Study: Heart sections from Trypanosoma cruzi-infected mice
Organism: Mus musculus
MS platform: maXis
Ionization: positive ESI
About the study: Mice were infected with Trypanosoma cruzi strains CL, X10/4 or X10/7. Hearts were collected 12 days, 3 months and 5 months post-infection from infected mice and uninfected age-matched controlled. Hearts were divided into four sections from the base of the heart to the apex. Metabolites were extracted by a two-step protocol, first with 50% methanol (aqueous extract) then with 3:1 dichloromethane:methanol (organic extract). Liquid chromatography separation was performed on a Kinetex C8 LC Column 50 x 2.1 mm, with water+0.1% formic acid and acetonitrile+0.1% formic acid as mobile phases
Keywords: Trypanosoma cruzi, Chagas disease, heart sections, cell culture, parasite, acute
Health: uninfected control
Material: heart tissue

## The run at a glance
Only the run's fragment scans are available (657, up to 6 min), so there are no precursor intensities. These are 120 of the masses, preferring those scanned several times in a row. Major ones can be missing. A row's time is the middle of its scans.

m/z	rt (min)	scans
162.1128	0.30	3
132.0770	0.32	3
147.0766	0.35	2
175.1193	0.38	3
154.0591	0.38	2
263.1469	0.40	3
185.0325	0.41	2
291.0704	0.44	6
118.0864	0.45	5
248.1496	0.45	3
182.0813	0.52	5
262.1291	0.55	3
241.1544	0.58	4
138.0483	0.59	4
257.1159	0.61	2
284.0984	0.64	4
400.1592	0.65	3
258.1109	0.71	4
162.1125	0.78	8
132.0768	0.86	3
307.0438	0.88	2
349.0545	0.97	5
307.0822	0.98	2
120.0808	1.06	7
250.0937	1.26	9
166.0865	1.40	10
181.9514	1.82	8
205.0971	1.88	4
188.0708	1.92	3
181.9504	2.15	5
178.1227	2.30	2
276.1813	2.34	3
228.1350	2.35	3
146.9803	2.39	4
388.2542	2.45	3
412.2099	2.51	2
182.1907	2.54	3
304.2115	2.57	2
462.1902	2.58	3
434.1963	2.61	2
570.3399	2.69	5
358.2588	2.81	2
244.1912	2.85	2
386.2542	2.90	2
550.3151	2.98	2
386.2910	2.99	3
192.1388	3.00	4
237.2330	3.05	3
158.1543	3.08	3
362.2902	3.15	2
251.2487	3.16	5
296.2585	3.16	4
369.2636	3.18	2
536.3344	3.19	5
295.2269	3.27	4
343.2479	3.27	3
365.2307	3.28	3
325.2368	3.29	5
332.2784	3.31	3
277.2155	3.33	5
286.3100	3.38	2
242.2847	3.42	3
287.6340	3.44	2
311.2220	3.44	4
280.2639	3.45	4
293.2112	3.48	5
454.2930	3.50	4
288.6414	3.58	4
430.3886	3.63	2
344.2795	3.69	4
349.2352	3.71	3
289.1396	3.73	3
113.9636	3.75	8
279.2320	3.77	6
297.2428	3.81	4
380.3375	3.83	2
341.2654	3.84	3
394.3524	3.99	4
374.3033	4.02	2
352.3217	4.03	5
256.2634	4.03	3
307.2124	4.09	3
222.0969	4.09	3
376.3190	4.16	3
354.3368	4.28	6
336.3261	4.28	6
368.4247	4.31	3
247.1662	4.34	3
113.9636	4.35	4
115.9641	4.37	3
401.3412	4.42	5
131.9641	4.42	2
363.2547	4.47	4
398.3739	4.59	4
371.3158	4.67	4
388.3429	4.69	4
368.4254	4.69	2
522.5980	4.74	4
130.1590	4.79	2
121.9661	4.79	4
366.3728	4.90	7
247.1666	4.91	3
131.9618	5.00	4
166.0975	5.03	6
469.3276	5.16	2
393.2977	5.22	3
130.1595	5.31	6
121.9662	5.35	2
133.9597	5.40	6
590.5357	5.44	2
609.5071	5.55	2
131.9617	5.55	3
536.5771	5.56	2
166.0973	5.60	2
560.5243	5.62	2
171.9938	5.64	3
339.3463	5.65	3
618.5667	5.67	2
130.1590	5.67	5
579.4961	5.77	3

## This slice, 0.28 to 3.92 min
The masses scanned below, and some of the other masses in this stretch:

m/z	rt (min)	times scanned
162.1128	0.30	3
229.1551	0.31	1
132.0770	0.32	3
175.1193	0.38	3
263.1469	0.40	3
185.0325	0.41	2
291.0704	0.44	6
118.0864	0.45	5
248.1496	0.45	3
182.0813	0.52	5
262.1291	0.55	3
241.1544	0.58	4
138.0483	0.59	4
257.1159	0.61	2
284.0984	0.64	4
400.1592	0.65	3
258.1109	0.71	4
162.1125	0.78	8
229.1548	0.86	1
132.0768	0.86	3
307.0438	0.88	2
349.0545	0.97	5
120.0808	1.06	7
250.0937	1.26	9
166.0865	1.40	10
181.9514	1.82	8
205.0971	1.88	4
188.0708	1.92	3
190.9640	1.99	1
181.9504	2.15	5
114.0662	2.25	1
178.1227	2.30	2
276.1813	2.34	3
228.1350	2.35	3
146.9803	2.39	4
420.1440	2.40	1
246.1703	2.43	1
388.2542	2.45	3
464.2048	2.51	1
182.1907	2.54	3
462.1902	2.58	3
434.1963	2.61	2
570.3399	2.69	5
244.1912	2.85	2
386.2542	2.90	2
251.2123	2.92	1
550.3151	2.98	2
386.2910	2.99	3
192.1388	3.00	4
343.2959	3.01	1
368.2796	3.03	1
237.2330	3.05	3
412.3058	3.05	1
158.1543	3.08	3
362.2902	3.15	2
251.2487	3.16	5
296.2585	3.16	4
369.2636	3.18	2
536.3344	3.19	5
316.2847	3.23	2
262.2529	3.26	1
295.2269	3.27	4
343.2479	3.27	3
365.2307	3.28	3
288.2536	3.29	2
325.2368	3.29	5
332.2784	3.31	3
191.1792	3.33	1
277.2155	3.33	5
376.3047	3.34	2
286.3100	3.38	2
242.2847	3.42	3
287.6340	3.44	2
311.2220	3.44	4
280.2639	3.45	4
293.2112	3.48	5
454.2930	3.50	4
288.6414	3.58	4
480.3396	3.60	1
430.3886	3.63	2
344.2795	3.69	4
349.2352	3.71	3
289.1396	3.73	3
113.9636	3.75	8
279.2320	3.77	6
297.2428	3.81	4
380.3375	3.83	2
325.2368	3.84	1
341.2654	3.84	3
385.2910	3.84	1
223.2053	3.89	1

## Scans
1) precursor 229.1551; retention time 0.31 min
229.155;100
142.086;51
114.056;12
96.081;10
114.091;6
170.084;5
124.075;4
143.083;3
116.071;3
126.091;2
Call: The ion is C11H21N2O3+. Confidence 0.99.
Chance of each structure: Tmap, CC(C(=O)N1CCCC1C(=O)[O-])[N+](C)(C)C as [M]+ (0.39) | C[N+](C)(C)CCC(=O)N1CCCC1C(=O)O as [M]+ (in silico) (0.03) | none of these (0.58)
Peak assignments: 96.081: C6H10N+ | 114.056: C5H8NO2+ | 114.091: C6H12NO+ | 116.071: C5H10NO2+ | 124.075: C7H10NO+ | 126.091: C7H12NO+ | 142.086: C7H12NO2+ (C4H9NO lost) | 229.155: C11H21N2O3+ (precursor)

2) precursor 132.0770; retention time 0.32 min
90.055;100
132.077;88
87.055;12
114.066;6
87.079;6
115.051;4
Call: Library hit: Creatine; C4H9N3O2; [M+H]+; CN(CC(=O)O)C(=N)N. Compound class: Carboxylic acids and derivatives.
Peak assignments: 87.055: C3H7N2O+ (CH3NO lost) | 90.055: C3H8NO2+ (CH2N2 lost) | 114.066: C4H8N3O+ (H2O lost) | 115.051: C4H7N2O2+ (NH3 lost) | 132.077: C4H10N3O2+ (precursor)

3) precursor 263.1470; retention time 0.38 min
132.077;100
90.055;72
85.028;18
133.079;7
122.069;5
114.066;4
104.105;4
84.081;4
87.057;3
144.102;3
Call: Appears at about the same time as scan 2, and together they fit one molecule, C4H9N3O2, as [M+H]+ there and [2M+H]+ here. The ion is then C8H19N6O4+.
Peak assignments: 85.028: C4H5O2+ | 90.055: C3H8NO2+ | 132.077: C4H10N3O2+

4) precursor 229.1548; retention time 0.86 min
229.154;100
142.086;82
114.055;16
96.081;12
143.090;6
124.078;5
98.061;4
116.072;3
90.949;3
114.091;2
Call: The ion is C11H21N2O3+. Confidence 0.99.
Chance of each structure: Tmap, CC(C(=O)N1CCCC1C(=O)[O-])[N+](C)(C)C as [M]+ (0.40) | C[N+](C)(C)CCC(=O)N1CCCC1C(=O)O as [M]+ (in silico) (0.03) | none of these (0.57)
Peak assignments: 96.081: C6H10N+ | 98.061: C5H8NO+ | 114.055: C5H8NO2+ | 142.086: C7H12NO2+ (C4H9NO lost) | 229.154: C11H21N2O3+ (precursor)

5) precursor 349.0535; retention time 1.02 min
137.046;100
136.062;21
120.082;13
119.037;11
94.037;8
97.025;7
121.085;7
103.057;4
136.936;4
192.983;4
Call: Ion C10H14N4O8P+, likely [M+H]+ of C10H13N4O8P; structure open. Confidence 1.00.
Chance of each structure for C10H13N4O8P [M+H]+: Inosine-5'-monophosphate, O=c1nc[nH]c2c1ncn2C1OC(COP(=O)(O)O)C(O)C1O (0.46) | inosine 3'-monophosphate, O=P(O)(O)OC1C(CO)OC(n2cnc3c(O)ncnc32)C1O (0.07) | Inosine 2'-phosphate, O=c1nc[nH]c2c1ncn2C1OC(CO)C(O)C1OP(=O)(O)O (0.04) | none of these (0.43)
Peak assignments: 120.082: C8H10N+ | 136.062: C4H10NO4+

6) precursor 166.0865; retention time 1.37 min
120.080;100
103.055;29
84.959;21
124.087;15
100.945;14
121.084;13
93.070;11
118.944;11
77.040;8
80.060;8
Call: Ion C9H12NO2+, likely [M+H]+ of C9H11NO2; structure open. Confidence 0.91.
Chance of each structure for C9H11NO2 [M+H]+: Phenylalanine, NC(Cc1ccccc1)C(=O)O (0.10) | none of these (0.90)
Peak assignments: 77.040: C6H5+ (C3H7NO2 lost) | 93.070: C7H9+ (C2H3NO2 lost) | 103.055: C8H7+ (CH5NO2 lost) | 120.080: C8H10N+ (CH2O2 lost)

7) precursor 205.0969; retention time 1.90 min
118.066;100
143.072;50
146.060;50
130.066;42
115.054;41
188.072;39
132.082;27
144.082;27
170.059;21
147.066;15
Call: [M+H]+ of C11H12N2O2. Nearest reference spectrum Tryptophan, NC(Cc1c[nH]c2ccccc12)C(=O)O; the fit is partial, so an isomer is as likely. (Organoheterocyclic compounds > Indoles and derivatives).
Peak assignments: 115.054: C9H7+ (C2H6N2O2 lost) | 118.066: C8H8N+ (C3H5NO2 lost) | 130.066: C9H8N+ (C2H5NO2 lost) | 132.082: C9H10N+ (C2H3NO2 lost) | 144.082: C10H10N+ (CH3NO2 lost) | 146.060: C9H8NO+ (C2H5NO lost) | 170.059: C11H8NO+ (H2O + NH3 lost) | 188.072: C11H10NO2+ (NH3 lost)

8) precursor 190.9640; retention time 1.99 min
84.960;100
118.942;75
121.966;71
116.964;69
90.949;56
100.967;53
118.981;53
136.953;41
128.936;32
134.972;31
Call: Precursor loses C2H2O3 to 116.964.

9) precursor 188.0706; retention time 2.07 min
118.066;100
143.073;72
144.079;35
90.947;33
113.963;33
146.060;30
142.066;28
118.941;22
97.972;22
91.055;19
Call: Comes out with scan 7, and the two masses fit one molecule, C11H12N2O2, as [M+H]+ there and [M+H-NH3]+ here. So this ion is probably C11H10NO2+.
Peak assignments: 91.055: C7H7+ (C4H3NO2 lost) | 118.066: C8H8N+ (C3H2O2 lost) | 142.066: C10H8N+ (CH2O2 lost) | 146.060: C9H8NO+ (C2H2O lost)

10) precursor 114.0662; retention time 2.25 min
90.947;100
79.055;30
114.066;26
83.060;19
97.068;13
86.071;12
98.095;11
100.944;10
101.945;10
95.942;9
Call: Precursor loses CO to 86.071.

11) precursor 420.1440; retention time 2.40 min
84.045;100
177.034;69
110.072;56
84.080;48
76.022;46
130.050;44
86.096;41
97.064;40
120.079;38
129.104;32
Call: Low-mass fragments fit 129.104 C6H13N2O+, 86.096 C5H12N+, 84.080 C5H10N+, 84.045 C4H6NO+. Formula candidates: C16H26N3O8S+ 0.11.

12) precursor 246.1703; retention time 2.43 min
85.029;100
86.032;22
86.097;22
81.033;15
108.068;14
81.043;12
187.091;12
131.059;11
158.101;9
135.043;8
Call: The ion is C12H24NO4+. Confidence 0.94.
Peak assignments: 81.033: C5H5O+ | 85.029: C4H5O2+ | 86.097: C5H12N+ | 135.043: C8H7O2+

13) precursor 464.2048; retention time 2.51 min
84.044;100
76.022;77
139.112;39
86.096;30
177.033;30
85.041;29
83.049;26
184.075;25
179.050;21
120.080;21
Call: Ion C19H34N3O8S+, likely [M+H]+ of C19H33N3O8S; structure open. Confidence 0.96. Class: Carboxylic acids and derivatives.
Peak assignments: 76.022: C2H6NS+ | 83.049: C5H7O+ | 84.044: C4H6NO+ | 85.041: C3H5N2O+ | 86.096: C5H12N+ | 120.080: C8H10N+ | 139.112: C9H15O+

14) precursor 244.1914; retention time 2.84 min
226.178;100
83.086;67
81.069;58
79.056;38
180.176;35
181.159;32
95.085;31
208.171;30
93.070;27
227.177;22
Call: Ion C13H26NO3+, likely [M+H]+ of C13H25NO3; structure open. Confidence 0.96.
Chance of each structure for C13H25NO3 [M+H]+: 13-amino-13-oxotridecanoic acid, NC(=O)CCCCCCCCCCCC(=O)O (in silico) (0.09) | 12-formamidododecanoic acid, O=CNCCCCCCCCCCCC(=O)O (0.04) | none of these (0.87)
Peak assignments: 81.069: C6H9+ | 83.086: C6H11+ | 93.070: C7H9+ | 95.085: C7H11+ | 180.176: C12H22N+ (CH2O2 + H2O lost) | 181.159: C12H21O+ (CH5NO2 lost) | 208.171: C13H22NO+ (2 H2O lost) | 226.178: C13H24NO2+ (H2O lost)

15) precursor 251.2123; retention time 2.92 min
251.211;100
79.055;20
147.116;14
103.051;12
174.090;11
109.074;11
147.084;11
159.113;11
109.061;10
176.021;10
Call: Low-mass fragments fit 79.055 C6H7+.

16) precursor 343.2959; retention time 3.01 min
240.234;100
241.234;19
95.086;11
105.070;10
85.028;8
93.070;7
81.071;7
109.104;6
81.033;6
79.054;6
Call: The ion is C19H39N2O3+. Confidence 1.00.
Peak assignments: 79.054: C6H7+ | 81.033: C5H5O+ | 81.071: C6H9+ | 85.028: C4H5O2+ | 93.070: C7H9+ | 95.086: C7H11+ | 105.070: C8H9+ | 240.234: C15H30NO+

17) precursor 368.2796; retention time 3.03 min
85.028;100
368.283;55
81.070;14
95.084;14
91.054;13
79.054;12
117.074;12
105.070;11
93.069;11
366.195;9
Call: The ion is C21H38NO4+. Confidence 0.97. Class: Fatty Acyls.
Peak assignments: 79.054: C6H7+ | 81.070: C6H9+ | 85.028: C4H5O2+ | 91.054: C7H7+ | 93.069: C7H9+ | 95.084: C7H11+ | 105.070: C8H9+ | 368.283: C21H38NO4+ (precursor)

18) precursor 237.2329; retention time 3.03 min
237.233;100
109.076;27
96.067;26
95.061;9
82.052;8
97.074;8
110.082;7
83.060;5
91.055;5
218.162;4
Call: Low-mass fragments fit 109.076 C6H9N2+, 95.061 C5H7N2+. Formula candidates: C15H29N2+ 0.45.

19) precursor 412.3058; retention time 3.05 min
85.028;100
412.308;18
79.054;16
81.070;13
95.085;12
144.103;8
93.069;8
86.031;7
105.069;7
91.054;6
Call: [M+H]+ of CAR 16:2;O, C23H41NO5 (rule-based lipid annotation).
Peak assignments: 79.054: C6H7+ | 81.070: C6H9+ | 85.028: C4H5O2+ | 91.054: C7H7+ | 93.069: C7H9+ | 95.085: C7H11+ | 105.069: C8H9+ | 144.103: C7H14NO2+ | 412.308: C23H42NO5+ (precursor)

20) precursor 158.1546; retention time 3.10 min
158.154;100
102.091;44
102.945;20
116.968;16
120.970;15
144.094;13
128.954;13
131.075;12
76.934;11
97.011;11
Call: Ion formula probably C9H20NO+.

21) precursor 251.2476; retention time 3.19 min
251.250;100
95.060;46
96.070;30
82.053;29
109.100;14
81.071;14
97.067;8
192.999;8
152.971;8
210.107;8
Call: Low-mass fragments fit 81.071 C6H9+.

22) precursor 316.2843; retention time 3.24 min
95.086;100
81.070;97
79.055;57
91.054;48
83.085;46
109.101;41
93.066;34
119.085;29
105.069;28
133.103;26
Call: The ion is C18H38NO3+. Confidence 0.99.
Peak assignments: 79.055: C6H7+ | 81.070: C6H9+ | 83.085: C6H11+ | 91.054: C7H7+ | 95.086: C7H11+ | 105.069: C8H9+ | 109.101: C8H13+ | 119.085: C9H11+

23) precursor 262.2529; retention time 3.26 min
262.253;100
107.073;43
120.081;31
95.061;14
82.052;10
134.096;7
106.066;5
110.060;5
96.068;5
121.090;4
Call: Ion formula probably C18H32N+. Confidence 0.57.
Peak assignments: 106.066: C7H8N+ | 120.081: C8H10N+ | 134.096: C9H12N+ | 262.253: C18H32N+ (precursor)

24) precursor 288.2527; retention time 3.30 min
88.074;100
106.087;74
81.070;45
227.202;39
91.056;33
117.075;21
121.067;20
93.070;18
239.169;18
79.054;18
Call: The ion is C16H34NO3+. Confidence 0.97.
Chance of each structure for C16H33NO3 [M+H]+: Lauryl diethanolamide, CCCCCCCCCCCC(=O)N(CCO)CCO (0.26) | none of these (0.74)
Peak assignments: 79.054: C6H7+ | 81.070: C6H9+ | 88.074: C4H10NO+ | 91.056: C7H7+ | 93.070: C7H9+ | 106.087: C4H12NO2+ | 227.202: C14H27O2+ (C2H7NO lost)

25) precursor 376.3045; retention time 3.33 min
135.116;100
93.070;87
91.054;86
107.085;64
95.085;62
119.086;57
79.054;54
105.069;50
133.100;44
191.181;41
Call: Ion formula probably C20H42NO5+. Confidence 0.64.
Peak assignments: 79.054: C6H7+ | 91.054: C7H7+ | 93.070: C7H9+ | 95.085: C7H11+ | 105.069: C8H9+ | 107.085: C8H11+ | 119.086: C9H11+ | 133.100: C10H13+ | 135.116: C10H15+ | 191.181: C14H23+

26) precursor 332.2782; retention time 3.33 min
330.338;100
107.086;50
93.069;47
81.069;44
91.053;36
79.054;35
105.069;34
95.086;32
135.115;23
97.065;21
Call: Low-mass fragments fit 107.086 C8H11+, 95.086 C7H11+.

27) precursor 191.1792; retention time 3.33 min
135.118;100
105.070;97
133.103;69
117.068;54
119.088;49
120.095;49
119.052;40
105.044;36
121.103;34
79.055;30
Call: The ion is C14H23+. Some main peaks are unassigned, so the spectrum may be mixed.

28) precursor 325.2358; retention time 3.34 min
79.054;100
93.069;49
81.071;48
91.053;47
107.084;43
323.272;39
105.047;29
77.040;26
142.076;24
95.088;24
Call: The ion is C19H33O4+. This scan alone may not settle the call. Confidence 0.96.
Peak assignments: 77.040: C6H5+ | 79.054: C6H7+ | 81.071: C6H9+ | 91.053: C7H7+ | 93.069: C7H9+ | 107.084: C8H11+

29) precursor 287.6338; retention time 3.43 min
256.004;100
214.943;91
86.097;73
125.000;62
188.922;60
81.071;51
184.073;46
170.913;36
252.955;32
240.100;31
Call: Low-mass fragments fit 86.097 C5H12N+, 81.071 C6H9+.

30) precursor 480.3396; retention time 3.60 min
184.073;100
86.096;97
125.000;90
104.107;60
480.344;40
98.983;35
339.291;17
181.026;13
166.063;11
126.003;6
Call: Ion C24H51NO6P+, likely [M+H]+ of C24H50NO6P; structure open. Confidence 0.94. Class: Glycerophospholipids.
Peak assignments: 86.096: C5H12N+ | 98.983: H4O4P+ | 104.107: C5H14NO+ | 125.000: C2H6O4P+ | 166.063: C5H13NO3P+ | 181.026: C5H10O5P+ | 184.073: C5H15NO4P+ | 339.291: C21H39O3+ | 480.344: C24H51NO6P+ (precursor)

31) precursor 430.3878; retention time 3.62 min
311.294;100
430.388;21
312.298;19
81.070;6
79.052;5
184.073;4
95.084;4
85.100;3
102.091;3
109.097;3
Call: Tentatively bis(2-hydroxyethyl)-methyl-(2-octadecanoyloxyethyl)azanium, CCCCCCCCCCCCCCCCCC(=O)OCC[N+](C)(CCO)CCO or a related isomer (C25H52NO4, [M]+). Confidence 0.57.
Peak assignments: 81.070: C6H9+ | 311.294: C20H39O2+ | 430.388: C25H52NO4+ (precursor)

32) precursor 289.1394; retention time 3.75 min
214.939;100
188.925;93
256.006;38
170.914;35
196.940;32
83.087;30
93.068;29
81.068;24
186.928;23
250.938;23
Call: Low-mass fragments fit 83.087 C6H11+.

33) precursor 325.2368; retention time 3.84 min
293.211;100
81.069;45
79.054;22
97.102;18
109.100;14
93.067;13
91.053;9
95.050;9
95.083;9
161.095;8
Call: Ion formula probably C19H33O4+. Confidence 0.83.
Peak assignments: 79.054: C6H7+ | 81.069: C6H9+ | 91.053: C7H7+ | 95.050: C6H7O+ | 97.102: C7H13+ | 109.100: C8H13+ | 161.095: C11H13O+ | 293.211: C18H29O3+ (CH4O lost)

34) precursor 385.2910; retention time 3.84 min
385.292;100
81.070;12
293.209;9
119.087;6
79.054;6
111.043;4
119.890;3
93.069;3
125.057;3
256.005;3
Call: Low-mass fragments fit 81.070 C6H9+.

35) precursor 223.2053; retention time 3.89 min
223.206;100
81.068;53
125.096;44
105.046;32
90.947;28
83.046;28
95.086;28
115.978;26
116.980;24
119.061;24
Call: Ion formula probably C15H27O+. Some main peaks are unassigned, so the spectrum may be mixed.

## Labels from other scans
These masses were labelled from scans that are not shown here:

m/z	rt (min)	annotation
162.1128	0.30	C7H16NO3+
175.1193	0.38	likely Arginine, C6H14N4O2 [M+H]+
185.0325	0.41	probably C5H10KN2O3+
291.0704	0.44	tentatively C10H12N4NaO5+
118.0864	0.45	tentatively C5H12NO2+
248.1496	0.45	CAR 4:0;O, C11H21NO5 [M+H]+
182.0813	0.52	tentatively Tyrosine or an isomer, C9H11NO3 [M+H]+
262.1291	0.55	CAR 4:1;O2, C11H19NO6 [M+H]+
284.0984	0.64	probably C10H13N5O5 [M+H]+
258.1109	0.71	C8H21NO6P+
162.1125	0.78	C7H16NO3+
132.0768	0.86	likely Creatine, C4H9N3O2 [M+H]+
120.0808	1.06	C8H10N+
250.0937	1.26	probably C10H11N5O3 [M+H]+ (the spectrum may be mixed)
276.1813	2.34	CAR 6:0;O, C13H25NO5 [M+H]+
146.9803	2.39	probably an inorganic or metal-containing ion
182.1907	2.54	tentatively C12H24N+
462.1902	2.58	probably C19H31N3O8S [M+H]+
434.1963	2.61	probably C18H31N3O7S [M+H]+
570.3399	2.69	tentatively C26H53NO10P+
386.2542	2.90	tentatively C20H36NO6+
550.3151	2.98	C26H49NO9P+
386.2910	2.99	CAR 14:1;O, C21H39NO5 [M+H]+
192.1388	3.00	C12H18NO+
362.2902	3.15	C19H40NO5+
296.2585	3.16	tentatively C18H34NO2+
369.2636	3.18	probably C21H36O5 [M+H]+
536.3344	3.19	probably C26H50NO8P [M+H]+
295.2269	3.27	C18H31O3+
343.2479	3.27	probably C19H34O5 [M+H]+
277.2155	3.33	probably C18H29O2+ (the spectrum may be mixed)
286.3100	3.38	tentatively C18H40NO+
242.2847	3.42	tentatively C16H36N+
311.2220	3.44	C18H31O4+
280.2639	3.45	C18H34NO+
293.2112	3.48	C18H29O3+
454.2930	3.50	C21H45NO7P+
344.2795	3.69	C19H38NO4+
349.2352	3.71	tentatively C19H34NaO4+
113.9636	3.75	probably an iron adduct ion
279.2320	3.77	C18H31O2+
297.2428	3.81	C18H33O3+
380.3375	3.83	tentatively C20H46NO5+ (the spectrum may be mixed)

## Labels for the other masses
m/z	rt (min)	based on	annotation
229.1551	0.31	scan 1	C11H21N2O3+
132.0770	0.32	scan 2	putatively Creatine, C4H9N3O2 [M+H]+
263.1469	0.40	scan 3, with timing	probably [2M+H]+ of the molecule that gives 132.0770 (putatively Creatine)
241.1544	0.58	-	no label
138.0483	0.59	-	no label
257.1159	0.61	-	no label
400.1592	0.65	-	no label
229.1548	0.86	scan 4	C11H21N2O3+
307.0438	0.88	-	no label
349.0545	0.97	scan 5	probably C10H13N4O8P [M+H]+
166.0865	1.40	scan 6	probably C9H11NO2 [M+H]+
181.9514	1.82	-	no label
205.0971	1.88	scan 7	tentatively Tryptophan or an isomer, C11H12N2O2 [M+H]+
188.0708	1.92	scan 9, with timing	probably [M+H-NH3]+ of the molecule that gives 205.0971 (tentatively Tryptophan or an isomer)
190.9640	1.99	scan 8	no label
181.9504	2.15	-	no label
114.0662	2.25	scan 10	no label
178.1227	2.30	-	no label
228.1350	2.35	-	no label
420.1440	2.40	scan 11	no label
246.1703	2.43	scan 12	C12H24NO4+
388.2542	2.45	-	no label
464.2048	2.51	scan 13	probably C19H33N3O8S [M+H]+
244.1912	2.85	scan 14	probably C13H25NO3 [M+H]+
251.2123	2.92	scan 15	no label
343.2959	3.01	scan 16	C19H39N2O3+
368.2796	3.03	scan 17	C21H38NO4+
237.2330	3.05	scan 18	no label
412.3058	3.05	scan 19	CAR 16:2;O, C23H41NO5 [M+H]+
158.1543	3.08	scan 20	tentatively C9H20NO+
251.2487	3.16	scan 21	no label
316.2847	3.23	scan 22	C18H38NO3+
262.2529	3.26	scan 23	tentatively C18H32N+
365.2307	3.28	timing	probably [M+Na]+ of the molecule that gives 343.2479 (C19H34O5)
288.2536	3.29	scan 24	C16H34NO3+
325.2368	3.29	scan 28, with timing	probably [M+H-H2O]+ of the molecule that gives 343.2479 (C19H34O5)
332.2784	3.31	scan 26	no label
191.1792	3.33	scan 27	probably C14H23+ (the spectrum may be mixed)
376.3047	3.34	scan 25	tentatively C20H42NO5+
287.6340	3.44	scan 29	no label
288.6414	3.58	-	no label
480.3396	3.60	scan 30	probably C24H50NO6P [M+H]+
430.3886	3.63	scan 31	tentatively bis(2-hydroxyethyl)-methyl-(2-octadecanoyloxyethyl)azanium or an isomer, C25H52NO4 [M]+, usually a lab contaminant
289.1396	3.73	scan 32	no label
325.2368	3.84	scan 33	tentatively C19H33O4+
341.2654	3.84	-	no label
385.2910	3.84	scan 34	no label
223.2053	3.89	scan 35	tentatively C15H27O+ (the spectrum may be mixed)

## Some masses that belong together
- At 0.32 min, 2 masses probably come from one molecule, putatively Creatine (C4H9N3O2): 132.0770 [M+H]+ and 263.1469 [2M+H]+.
- At 1.88 min, 2 masses probably come from one molecule, tentatively Tryptophan or an isomer (C11H12N2O2): 205.0971 [M+H]+ and 188.0708 [M+H-NH3]+.
- At 3.27 min, 3 masses probably come from one molecule, C19H34O5: 343.2479 [M+H]+, 365.2307 [M+Na]+ and 325.2368 [M+H-H2O]+.